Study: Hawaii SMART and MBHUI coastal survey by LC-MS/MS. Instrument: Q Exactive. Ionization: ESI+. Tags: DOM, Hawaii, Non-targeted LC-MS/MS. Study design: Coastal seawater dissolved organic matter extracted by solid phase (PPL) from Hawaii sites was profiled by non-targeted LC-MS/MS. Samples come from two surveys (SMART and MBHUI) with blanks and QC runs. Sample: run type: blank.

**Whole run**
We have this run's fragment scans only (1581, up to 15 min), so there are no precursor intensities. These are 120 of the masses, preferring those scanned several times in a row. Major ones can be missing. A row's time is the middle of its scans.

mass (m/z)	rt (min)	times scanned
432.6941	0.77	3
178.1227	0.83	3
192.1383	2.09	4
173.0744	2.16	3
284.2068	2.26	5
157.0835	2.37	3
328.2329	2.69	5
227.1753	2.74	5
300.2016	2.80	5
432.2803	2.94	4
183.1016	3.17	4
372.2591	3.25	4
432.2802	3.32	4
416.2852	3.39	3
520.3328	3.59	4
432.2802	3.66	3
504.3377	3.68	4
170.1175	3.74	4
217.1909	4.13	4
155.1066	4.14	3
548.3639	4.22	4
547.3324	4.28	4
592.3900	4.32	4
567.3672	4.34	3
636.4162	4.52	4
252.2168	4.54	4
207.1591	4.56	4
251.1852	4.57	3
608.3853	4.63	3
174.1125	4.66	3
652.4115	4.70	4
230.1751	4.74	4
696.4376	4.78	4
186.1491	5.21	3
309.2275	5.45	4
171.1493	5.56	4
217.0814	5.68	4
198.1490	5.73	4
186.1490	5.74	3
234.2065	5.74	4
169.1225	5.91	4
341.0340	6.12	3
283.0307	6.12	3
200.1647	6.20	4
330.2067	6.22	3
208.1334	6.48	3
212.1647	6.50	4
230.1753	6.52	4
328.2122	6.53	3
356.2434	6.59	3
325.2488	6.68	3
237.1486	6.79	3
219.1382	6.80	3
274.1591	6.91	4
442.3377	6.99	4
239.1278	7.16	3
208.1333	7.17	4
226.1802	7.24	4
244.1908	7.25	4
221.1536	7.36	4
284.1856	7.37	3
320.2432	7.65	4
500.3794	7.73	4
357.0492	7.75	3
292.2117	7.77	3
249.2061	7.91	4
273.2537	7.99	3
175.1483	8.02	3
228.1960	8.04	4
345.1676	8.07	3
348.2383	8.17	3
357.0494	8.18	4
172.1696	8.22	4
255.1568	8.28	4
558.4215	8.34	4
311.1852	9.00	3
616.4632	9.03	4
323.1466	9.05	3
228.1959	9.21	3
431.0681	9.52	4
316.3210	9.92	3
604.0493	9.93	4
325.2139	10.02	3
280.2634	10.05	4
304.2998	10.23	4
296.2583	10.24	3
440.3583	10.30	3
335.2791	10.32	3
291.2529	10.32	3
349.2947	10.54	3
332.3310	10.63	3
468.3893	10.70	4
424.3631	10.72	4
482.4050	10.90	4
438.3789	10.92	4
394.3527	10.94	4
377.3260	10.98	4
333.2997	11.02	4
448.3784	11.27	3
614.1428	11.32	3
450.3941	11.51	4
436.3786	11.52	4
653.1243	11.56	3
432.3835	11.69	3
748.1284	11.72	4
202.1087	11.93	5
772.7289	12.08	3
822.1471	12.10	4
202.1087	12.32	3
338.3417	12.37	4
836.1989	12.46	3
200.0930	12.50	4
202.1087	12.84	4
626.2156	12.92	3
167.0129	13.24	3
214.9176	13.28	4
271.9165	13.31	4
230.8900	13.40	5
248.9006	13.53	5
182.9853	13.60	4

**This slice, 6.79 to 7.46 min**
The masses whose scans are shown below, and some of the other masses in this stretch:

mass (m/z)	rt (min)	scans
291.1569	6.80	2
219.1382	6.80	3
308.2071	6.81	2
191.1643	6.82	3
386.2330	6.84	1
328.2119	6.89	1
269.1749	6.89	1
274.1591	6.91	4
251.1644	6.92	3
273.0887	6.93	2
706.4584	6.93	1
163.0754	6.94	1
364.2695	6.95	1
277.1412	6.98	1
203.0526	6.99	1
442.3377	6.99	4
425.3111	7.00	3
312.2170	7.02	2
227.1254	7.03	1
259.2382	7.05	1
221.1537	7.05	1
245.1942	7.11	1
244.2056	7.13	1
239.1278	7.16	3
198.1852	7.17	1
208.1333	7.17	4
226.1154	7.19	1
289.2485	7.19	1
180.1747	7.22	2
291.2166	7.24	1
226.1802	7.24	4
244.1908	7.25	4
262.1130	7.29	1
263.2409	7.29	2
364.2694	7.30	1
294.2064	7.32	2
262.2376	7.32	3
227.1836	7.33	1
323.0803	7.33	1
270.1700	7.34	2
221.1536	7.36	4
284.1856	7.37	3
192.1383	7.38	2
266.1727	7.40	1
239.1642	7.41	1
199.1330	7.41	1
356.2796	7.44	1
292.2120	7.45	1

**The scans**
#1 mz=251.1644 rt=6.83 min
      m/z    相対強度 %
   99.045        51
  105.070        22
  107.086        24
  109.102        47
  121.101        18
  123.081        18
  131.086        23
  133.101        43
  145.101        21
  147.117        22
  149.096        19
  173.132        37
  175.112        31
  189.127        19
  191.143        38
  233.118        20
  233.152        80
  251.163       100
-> Mass differences fit C2H4O2 to 191.143. Fragments with one fitting formula: 147.117 C11H15+, 145.101 C11H13+, 133.101 C10H13+, 131.086 C10H11+, 123.081 C8H11O+, 121.101 C9H13+, 109.102 C8H13+, 107.086 C8H11+, 105.070 C8H9+, 99.045 C5H7O2+. Formula: undetermined. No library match.

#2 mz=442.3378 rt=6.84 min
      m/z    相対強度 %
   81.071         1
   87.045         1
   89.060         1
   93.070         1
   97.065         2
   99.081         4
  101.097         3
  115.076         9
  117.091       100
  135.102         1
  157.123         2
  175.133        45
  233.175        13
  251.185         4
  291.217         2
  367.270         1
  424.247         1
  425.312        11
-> [M+NH4]+ of C21H44O8, probably PPG (7), CC(O)COC(C)COC(C)COC(C)COC(C)COC(C)COC(C)CO. Class: Organooxygen compounds.
Candidates for C21H44O8 [M+NH4]+, with the chance of each:
  PPG (7), CC(O)COC(C)COC(C)COC(C)COC(C)COC(C)COC(C)CO: 0.76
  CC(O)COCC(C)OCC(C)OCC(C)OCC(C)OCC(C)OCC(C)O: 0.04
  something else: 0.20
Assigned peaks:
  115.076 C6H11O2+
  117.091 C6H13O2+
  175.133 C9H19O3+
  233.175 C12H25O4+
  425.312 C21H45O8+ (loss of NH3)

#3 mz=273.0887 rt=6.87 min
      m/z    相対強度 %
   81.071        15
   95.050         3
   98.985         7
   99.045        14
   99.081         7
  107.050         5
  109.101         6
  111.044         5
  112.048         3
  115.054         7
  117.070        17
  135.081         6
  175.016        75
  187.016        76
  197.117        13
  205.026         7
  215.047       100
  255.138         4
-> Tentative composition C12H18O5P+.
Assigned peaks:
  81.071 C6H9+
  98.985 H4O4P+
  99.045 C5H7O2+
  99.081 C6H11O+
  107.050 C7H7O+
  109.101 C8H13+
  111.044 C6H7O2+
  115.054 C9H7+
  117.070 C9H9+
  135.081 C9H11O+
  175.016 C6H8O4P+ (loss of C6H10O)
  187.016 C7H8O4P+ (loss of C5H10O)
  215.047 C9H12O4P+ (loss of C3H6O)

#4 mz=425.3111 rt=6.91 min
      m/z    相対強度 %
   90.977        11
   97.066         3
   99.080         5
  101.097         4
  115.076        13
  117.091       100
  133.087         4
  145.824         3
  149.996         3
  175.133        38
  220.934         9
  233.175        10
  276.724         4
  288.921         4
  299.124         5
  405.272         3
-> Appears at about the same time as scan 2, and the two masses fit one molecule, C21H44O8, as [M+NH4]+ there and [M+H]+ here. Tentatively PPG (7), CC(O)COC(C)COC(C)COC(C)COC(C)COC(C)COC(C)CO (C21H44O8, [M+H]+). Class: Organooxygen compounds.
Candidates for C21H44O8 [M+H]+, with the chance of each:
  PPG (7), CC(O)COC(C)COC(C)COC(C)COC(C)COC(C)COC(C)CO: 0.68
  CC(O)COCC(C)OCC(C)OCC(C)OCC(C)OCC(C)OCC(C)O: 0.07
  OCCCOCCCOCCCOCCCOCCCOCCCOCCCO: 0.06
  something else: 0.19
Assigned peaks:
  99.080 C6H11O+
  101.097 C6H13O+
  115.076 C6H11O2+
  117.091 C6H13O2+
  175.133 C9H19O3+
  233.175 C12H25O4+

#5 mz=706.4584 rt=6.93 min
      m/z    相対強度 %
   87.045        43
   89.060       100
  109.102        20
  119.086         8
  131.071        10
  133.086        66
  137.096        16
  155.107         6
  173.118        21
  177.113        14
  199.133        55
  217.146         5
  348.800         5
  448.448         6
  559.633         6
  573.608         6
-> Fragments with one fitting formula: 131.071 C6H11O3+, 119.086 C9H11+, 109.102 C8H13+, 89.060 C4H9O2+, 87.045 C4H7O2+. Often a marker: 89.060 (polyethylene glycol unit); isomers are possible. Formula: undetermined. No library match.

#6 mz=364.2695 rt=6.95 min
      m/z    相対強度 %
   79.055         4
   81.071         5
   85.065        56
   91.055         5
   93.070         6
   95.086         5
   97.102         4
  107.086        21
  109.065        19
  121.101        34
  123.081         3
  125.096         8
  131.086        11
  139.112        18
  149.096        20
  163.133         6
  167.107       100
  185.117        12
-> Ion C18H38NO6+, likely [M+NH4]+ of C18H34O6; structure open.
Assigned peaks:
  79.055 C6H7+
  81.071 C6H9+
  85.065 C5H9O+
  91.055 C7H7+
  93.070 C7H9+
  95.086 C7H11+
  107.086 C8H11+
  109.065 C7H9O+
  121.101 C9H13+
  125.096 C8H13O+
  131.086 C10H11+
  139.112 C9H15O+
  149.096 C10H13O+
  163.133 C8H19O3+
  167.107 C10H15O2+
  185.117 C10H17O3+

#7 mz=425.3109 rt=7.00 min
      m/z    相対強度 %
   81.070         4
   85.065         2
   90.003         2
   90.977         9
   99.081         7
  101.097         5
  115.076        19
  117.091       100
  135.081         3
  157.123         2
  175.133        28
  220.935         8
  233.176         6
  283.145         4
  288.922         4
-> Comes out with scan 2, and the two masses fit one molecule, C21H44O8, as [M+NH4]+ there and [M+H]+ here. Tentatively PPG (7), CC(O)COC(C)COC(C)COC(C)COC(C)COC(C)COC(C)CO (C21H44O8, [M+H]+). Class: Organooxygen compounds.
Candidates for C21H44O8 [M+H]+, with the chance of each:
  PPG (7), CC(O)COC(C)COC(C)COC(C)COC(C)COC(C)COC(C)CO: 0.68
  CC(O)COCC(C)OCC(C)OCC(C)OCC(C)OCC(C)OCC(C)O: 0.07
  OCCCOCCCOCCCOCCCOCCCOCCCOCCCO: 0.06
  something else: 0.19
Assigned peaks:
  99.081 C6H11O+
  101.097 C6H13O+
  115.076 C6H11O2+
  117.091 C6H13O2+
  175.133 C9H19O3+
  233.176 C12H25O4+

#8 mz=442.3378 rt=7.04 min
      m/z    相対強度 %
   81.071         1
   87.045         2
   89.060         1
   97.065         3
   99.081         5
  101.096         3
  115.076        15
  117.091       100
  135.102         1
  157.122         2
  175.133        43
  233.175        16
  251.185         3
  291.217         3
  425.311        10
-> [M+NH4]+ of C21H44O8, probably PPG (7), CC(O)COC(C)COC(C)COC(C)COC(C)COC(C)COC(C)CO. Class: Organooxygen compounds.
Candidates for C21H44O8 [M+NH4]+, with the chance of each:
  PPG (7), CC(O)COC(C)COC(C)COC(C)COC(C)COC(C)COC(C)CO: 0.76
  CC(O)COCC(C)OCC(C)OCC(C)OCC(C)OCC(C)OCC(C)O: 0.04
  something else: 0.20
Assigned peaks:
  99.081 C6H11O+
  115.076 C6H11O2+
  117.091 C6H13O2+
  175.133 C9H19O3+
  233.175 C12H25O4+
  425.311 C21H45O8+ (loss of NH3)

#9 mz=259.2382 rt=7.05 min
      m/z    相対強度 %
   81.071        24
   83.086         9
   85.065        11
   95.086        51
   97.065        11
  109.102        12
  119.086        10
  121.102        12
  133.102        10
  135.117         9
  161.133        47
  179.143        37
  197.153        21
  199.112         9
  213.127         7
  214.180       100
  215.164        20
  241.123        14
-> Mass differences fit C2H7N to 214.180. Fragments with one fitting formula: 109.102 C8H13+, 85.065 C5H9O+, 83.086 C6H11+. Formula candidates: C14H31N2O2+ 0.17. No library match.

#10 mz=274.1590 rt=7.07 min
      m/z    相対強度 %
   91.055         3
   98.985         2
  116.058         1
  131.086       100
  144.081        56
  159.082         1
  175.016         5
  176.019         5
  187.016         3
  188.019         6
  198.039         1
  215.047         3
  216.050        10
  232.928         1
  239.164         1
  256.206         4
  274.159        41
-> Ion C20H20N+, likely [M+H]+ of C20H19N; structure open. A better scan would help confirm this.
Assigned peaks:
  131.086 C10H11+
  144.081 C10H10N+
  274.159 C20H20N+ precursor

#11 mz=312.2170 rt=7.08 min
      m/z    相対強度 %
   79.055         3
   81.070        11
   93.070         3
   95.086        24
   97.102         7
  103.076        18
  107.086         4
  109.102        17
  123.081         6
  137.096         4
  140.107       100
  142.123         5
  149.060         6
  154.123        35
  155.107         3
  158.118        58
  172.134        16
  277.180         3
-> The ion is C17H30NO4+.
Assigned peaks:
  81.070 C6H9+
  95.086 C7H11+
  97.102 C7H13+
  103.076 C5H11O2+
  109.102 C8H13+
  123.081 C8H11O+
  140.107 C8H14NO+
  142.123 C8H16NO+
  149.060 C9H9O2+
  154.123 C9H16NO+
  158.118 C8H16NO2+
  172.134 C9H18NO2+

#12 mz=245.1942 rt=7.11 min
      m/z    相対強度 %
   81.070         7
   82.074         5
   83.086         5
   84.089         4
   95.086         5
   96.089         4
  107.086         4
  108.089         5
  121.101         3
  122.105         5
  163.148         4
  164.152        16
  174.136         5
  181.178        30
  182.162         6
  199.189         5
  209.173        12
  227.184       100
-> The ion is C13H26NO3+. What was isolated is the M+1 isotope of that ion.

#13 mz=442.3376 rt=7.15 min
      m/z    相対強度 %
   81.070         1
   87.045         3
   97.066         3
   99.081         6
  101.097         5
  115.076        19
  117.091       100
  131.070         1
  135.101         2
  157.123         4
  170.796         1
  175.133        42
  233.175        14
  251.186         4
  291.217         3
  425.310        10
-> [M+NH4]+ of C21H44O8, probably PPG (7), CC(O)COC(C)COC(C)COC(C)COC(C)COC(C)COC(C)CO. Class: Organooxygen compounds.
Candidates for C21H44O8 [M+NH4]+, with the chance of each:
  PPG (7), CC(O)COC(C)COC(C)COC(C)COC(C)COC(C)COC(C)CO: 0.76
  CC(O)COCC(C)OCC(C)OCC(C)OCC(C)OCC(C)OCC(C)O: 0.04
  something else: 0.20
Assigned peaks:
  99.081 C6H11O+
  101.097 C6H13O+
  115.076 C6H11O2+
  117.091 C6H13O2+
  157.123 C9H17O2+
  175.133 C9H19O3+
  233.175 C12H25O4+

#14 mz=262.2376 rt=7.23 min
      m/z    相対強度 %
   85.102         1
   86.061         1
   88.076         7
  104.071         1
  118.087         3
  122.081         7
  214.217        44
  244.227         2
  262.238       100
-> The ion is C14H32NO3+.
Assigned peaks:
  88.076 C4H10NO+
  118.087 C5H12NO2+
  122.081 C4H12NO3+
  214.217 C13H28NO+ (loss of CH4O2)
  244.227 C14H30NO2+ (loss of H2O)
  262.238 C14H32NO3+ precursor

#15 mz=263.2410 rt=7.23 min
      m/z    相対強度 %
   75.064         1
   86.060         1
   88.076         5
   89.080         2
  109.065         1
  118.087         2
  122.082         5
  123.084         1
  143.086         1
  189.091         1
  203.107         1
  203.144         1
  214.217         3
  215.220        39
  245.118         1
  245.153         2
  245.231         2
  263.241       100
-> The ion is C14H32NO3+. What was isolated is the M+1 isotope of that ion.

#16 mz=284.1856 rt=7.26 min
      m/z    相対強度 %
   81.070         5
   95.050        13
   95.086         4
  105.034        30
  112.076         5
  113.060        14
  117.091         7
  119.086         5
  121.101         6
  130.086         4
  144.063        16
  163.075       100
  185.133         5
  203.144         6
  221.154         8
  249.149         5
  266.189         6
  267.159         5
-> Tentative composition C15H26NO4+. Some main peaks are unassigned, so the spectrum may be mixed.

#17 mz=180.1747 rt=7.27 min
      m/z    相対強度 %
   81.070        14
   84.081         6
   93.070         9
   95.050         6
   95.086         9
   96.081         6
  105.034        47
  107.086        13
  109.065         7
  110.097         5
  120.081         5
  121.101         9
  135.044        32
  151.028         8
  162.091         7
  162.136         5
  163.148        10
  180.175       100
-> The ion is C12H22N+.

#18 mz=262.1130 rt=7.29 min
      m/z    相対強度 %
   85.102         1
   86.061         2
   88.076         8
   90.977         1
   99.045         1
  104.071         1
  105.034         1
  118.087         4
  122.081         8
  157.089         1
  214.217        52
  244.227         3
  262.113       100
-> Fragments with one fitting formula: 122.081 C4H12NO3+, 118.087 C5H12NO2+, 88.076 C4H10NO+. Formula: undetermined. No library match.

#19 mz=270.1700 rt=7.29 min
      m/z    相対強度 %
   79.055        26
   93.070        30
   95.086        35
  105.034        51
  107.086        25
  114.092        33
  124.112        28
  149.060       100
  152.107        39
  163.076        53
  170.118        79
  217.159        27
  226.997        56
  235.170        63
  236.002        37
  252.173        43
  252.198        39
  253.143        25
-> Tentative composition C14H24NO4+.

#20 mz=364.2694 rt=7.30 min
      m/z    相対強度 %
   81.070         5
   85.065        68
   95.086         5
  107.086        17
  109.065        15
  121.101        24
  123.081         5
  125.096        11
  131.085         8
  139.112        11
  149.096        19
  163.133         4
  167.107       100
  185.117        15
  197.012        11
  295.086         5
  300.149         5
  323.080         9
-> Ion C18H38NO6+, likely [M+NH4]+ of C18H34O6; structure open.
Assigned peaks:
  81.070 C6H9+
  85.065 C5H9O+
  95.086 C7H11+
  107.086 C8H11+
  109.065 C7H9O+
  121.101 C9H13+
  123.081 C8H11O+
  125.096 C8H13O+
  131.085 C10H11+
  139.112 C9H15O+
  149.096 C10H13O+
  163.133 C8H19O3+
  167.107 C10H15O2+
  185.117 C10H17O3+

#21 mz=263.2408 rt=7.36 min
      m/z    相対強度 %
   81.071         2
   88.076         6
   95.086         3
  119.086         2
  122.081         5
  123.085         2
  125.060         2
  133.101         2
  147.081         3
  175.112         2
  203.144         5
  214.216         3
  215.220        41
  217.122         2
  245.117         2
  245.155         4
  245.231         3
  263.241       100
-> Tentative composition C14H32NO3+. What was isolated is the M+1 isotope of that ion.

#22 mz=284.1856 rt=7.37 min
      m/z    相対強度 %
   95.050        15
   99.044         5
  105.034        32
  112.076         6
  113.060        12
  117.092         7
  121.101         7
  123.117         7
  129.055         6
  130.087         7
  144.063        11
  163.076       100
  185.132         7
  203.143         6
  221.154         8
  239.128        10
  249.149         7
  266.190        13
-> Ion C15H26NO4+, likely [M+NH4]+ of C15H22O4; structure open. Some main peaks are unassigned, so the spectrum may be mixed.

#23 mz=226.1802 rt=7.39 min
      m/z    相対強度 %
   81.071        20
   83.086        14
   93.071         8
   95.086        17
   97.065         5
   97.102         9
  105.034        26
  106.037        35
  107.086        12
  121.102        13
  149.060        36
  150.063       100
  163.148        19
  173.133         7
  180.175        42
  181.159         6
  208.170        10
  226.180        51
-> The ion is C13H24NO2+. A better scan would help confirm this.

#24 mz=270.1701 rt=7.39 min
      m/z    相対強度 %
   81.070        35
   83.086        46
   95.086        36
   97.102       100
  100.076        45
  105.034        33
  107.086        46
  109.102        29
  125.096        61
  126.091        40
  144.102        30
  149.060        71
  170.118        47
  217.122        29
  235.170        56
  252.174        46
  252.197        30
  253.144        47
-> The ion is C14H24NO4+.
Assigned peaks:
  81.070 C6H9+
  83.086 C6H11+
  95.086 C7H11+
  97.102 C7H13+
  105.034 C7H5O+
  107.086 C8H11+
  109.102 C8H13+
  125.096 C8H13O+
  170.118 C9H16NO2+
  217.122 C14H17O2+ (loss of 2 H2O + NH3)
  253.144 C14H21O4+ (loss of NH3)

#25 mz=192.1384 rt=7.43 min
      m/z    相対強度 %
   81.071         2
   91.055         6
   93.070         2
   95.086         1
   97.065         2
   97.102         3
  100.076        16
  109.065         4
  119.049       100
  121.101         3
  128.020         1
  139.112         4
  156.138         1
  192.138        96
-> Tentatively DEET, CCN(CC)C(=O)c1cccc(C)c1 (C12H17NO, [M+H]+). Class: Benzene and substituted derivatives.
Candidates for C12H17NO [M+H]+, with the chance of each:
  DEET, CCN(CC)C(=O)c1cccc(C)c1: 0.58
  N,N-diethyl-4-methylbenzamide, CCN(CC)C(=O)c1ccc(C)cc1: 0.06
  N,N-diethyl-2-methylbenzamide, CCN(CC)C(=O)c1ccccc1C: 0.04
  something else: 0.32
Assigned peaks:
  91.055 C7H7+
  100.076 C5H10NO+ (loss of C7H8)
  119.049 C8H7O+ (loss of C4H11N)
  139.112 C9H15O+ (loss of C3H3N)
  192.138 C12H18NO+ precursor

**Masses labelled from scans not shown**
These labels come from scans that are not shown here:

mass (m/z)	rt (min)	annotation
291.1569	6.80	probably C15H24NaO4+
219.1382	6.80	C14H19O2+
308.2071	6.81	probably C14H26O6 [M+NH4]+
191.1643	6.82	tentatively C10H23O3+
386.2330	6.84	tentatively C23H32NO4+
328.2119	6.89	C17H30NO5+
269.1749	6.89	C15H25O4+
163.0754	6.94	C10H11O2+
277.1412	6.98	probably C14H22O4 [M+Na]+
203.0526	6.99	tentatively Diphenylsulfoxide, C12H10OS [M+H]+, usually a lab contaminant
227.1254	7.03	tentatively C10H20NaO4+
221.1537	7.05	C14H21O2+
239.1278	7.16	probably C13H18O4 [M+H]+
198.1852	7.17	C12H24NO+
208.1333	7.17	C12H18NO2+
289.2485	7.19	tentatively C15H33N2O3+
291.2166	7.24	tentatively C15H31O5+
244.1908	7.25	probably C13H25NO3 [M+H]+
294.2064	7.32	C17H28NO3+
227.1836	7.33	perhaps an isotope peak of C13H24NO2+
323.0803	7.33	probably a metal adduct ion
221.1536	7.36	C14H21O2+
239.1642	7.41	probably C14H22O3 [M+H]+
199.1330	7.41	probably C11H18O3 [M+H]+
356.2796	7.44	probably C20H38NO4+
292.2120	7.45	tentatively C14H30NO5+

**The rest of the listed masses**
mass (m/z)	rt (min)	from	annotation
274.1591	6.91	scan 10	probably C20H19N [M+H]+
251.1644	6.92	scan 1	unassigned
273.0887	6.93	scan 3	tentatively C12H18O5P+
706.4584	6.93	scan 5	unassigned
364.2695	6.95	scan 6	probably C18H34O6 [M+NH4]+
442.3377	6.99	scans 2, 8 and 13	likely PPG (7), C21H44O8 [M+NH4]+, usually a lab contaminant
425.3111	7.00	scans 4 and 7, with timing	probably [M+H]+ of the molecule that gives 442.3377 (likely PPG (7)), usually a lab contaminant
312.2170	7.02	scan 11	C17H30NO4+
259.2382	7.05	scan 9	unassigned
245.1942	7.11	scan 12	perhaps an isotope peak of C13H26NO3+
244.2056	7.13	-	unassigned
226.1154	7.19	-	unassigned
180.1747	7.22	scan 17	probably C12H22N+
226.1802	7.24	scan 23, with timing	probably [M+H-H2O]+ of the molecule that gives 244.1908 (C13H25NO3)
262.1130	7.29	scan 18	unassigned
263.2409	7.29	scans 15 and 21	perhaps an isotope peak of C14H32NO3+
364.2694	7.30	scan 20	probably C18H34O6 [M+NH4]+
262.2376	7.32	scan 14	C14H32NO3+
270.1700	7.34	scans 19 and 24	tentatively C14H24NO4+
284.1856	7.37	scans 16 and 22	probably C15H22O4 [M+NH4]+ (the spectrum may be mixed)
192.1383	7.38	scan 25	tentatively DEET, C12H17NO [M+H]+
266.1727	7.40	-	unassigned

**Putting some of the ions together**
- At 6.99 min, 2 masses probably come from one molecule, likely PPG (7) (C21H44O8), usually a lab contaminant: 442.3377 [M+NH4]+ and 425.3111 [M+H]+.
- At 7.25 min, 2 masses probably come from one molecule, C13H25NO3: 244.1908 [M+H]+ and 226.1802 [M+H-H2O]+.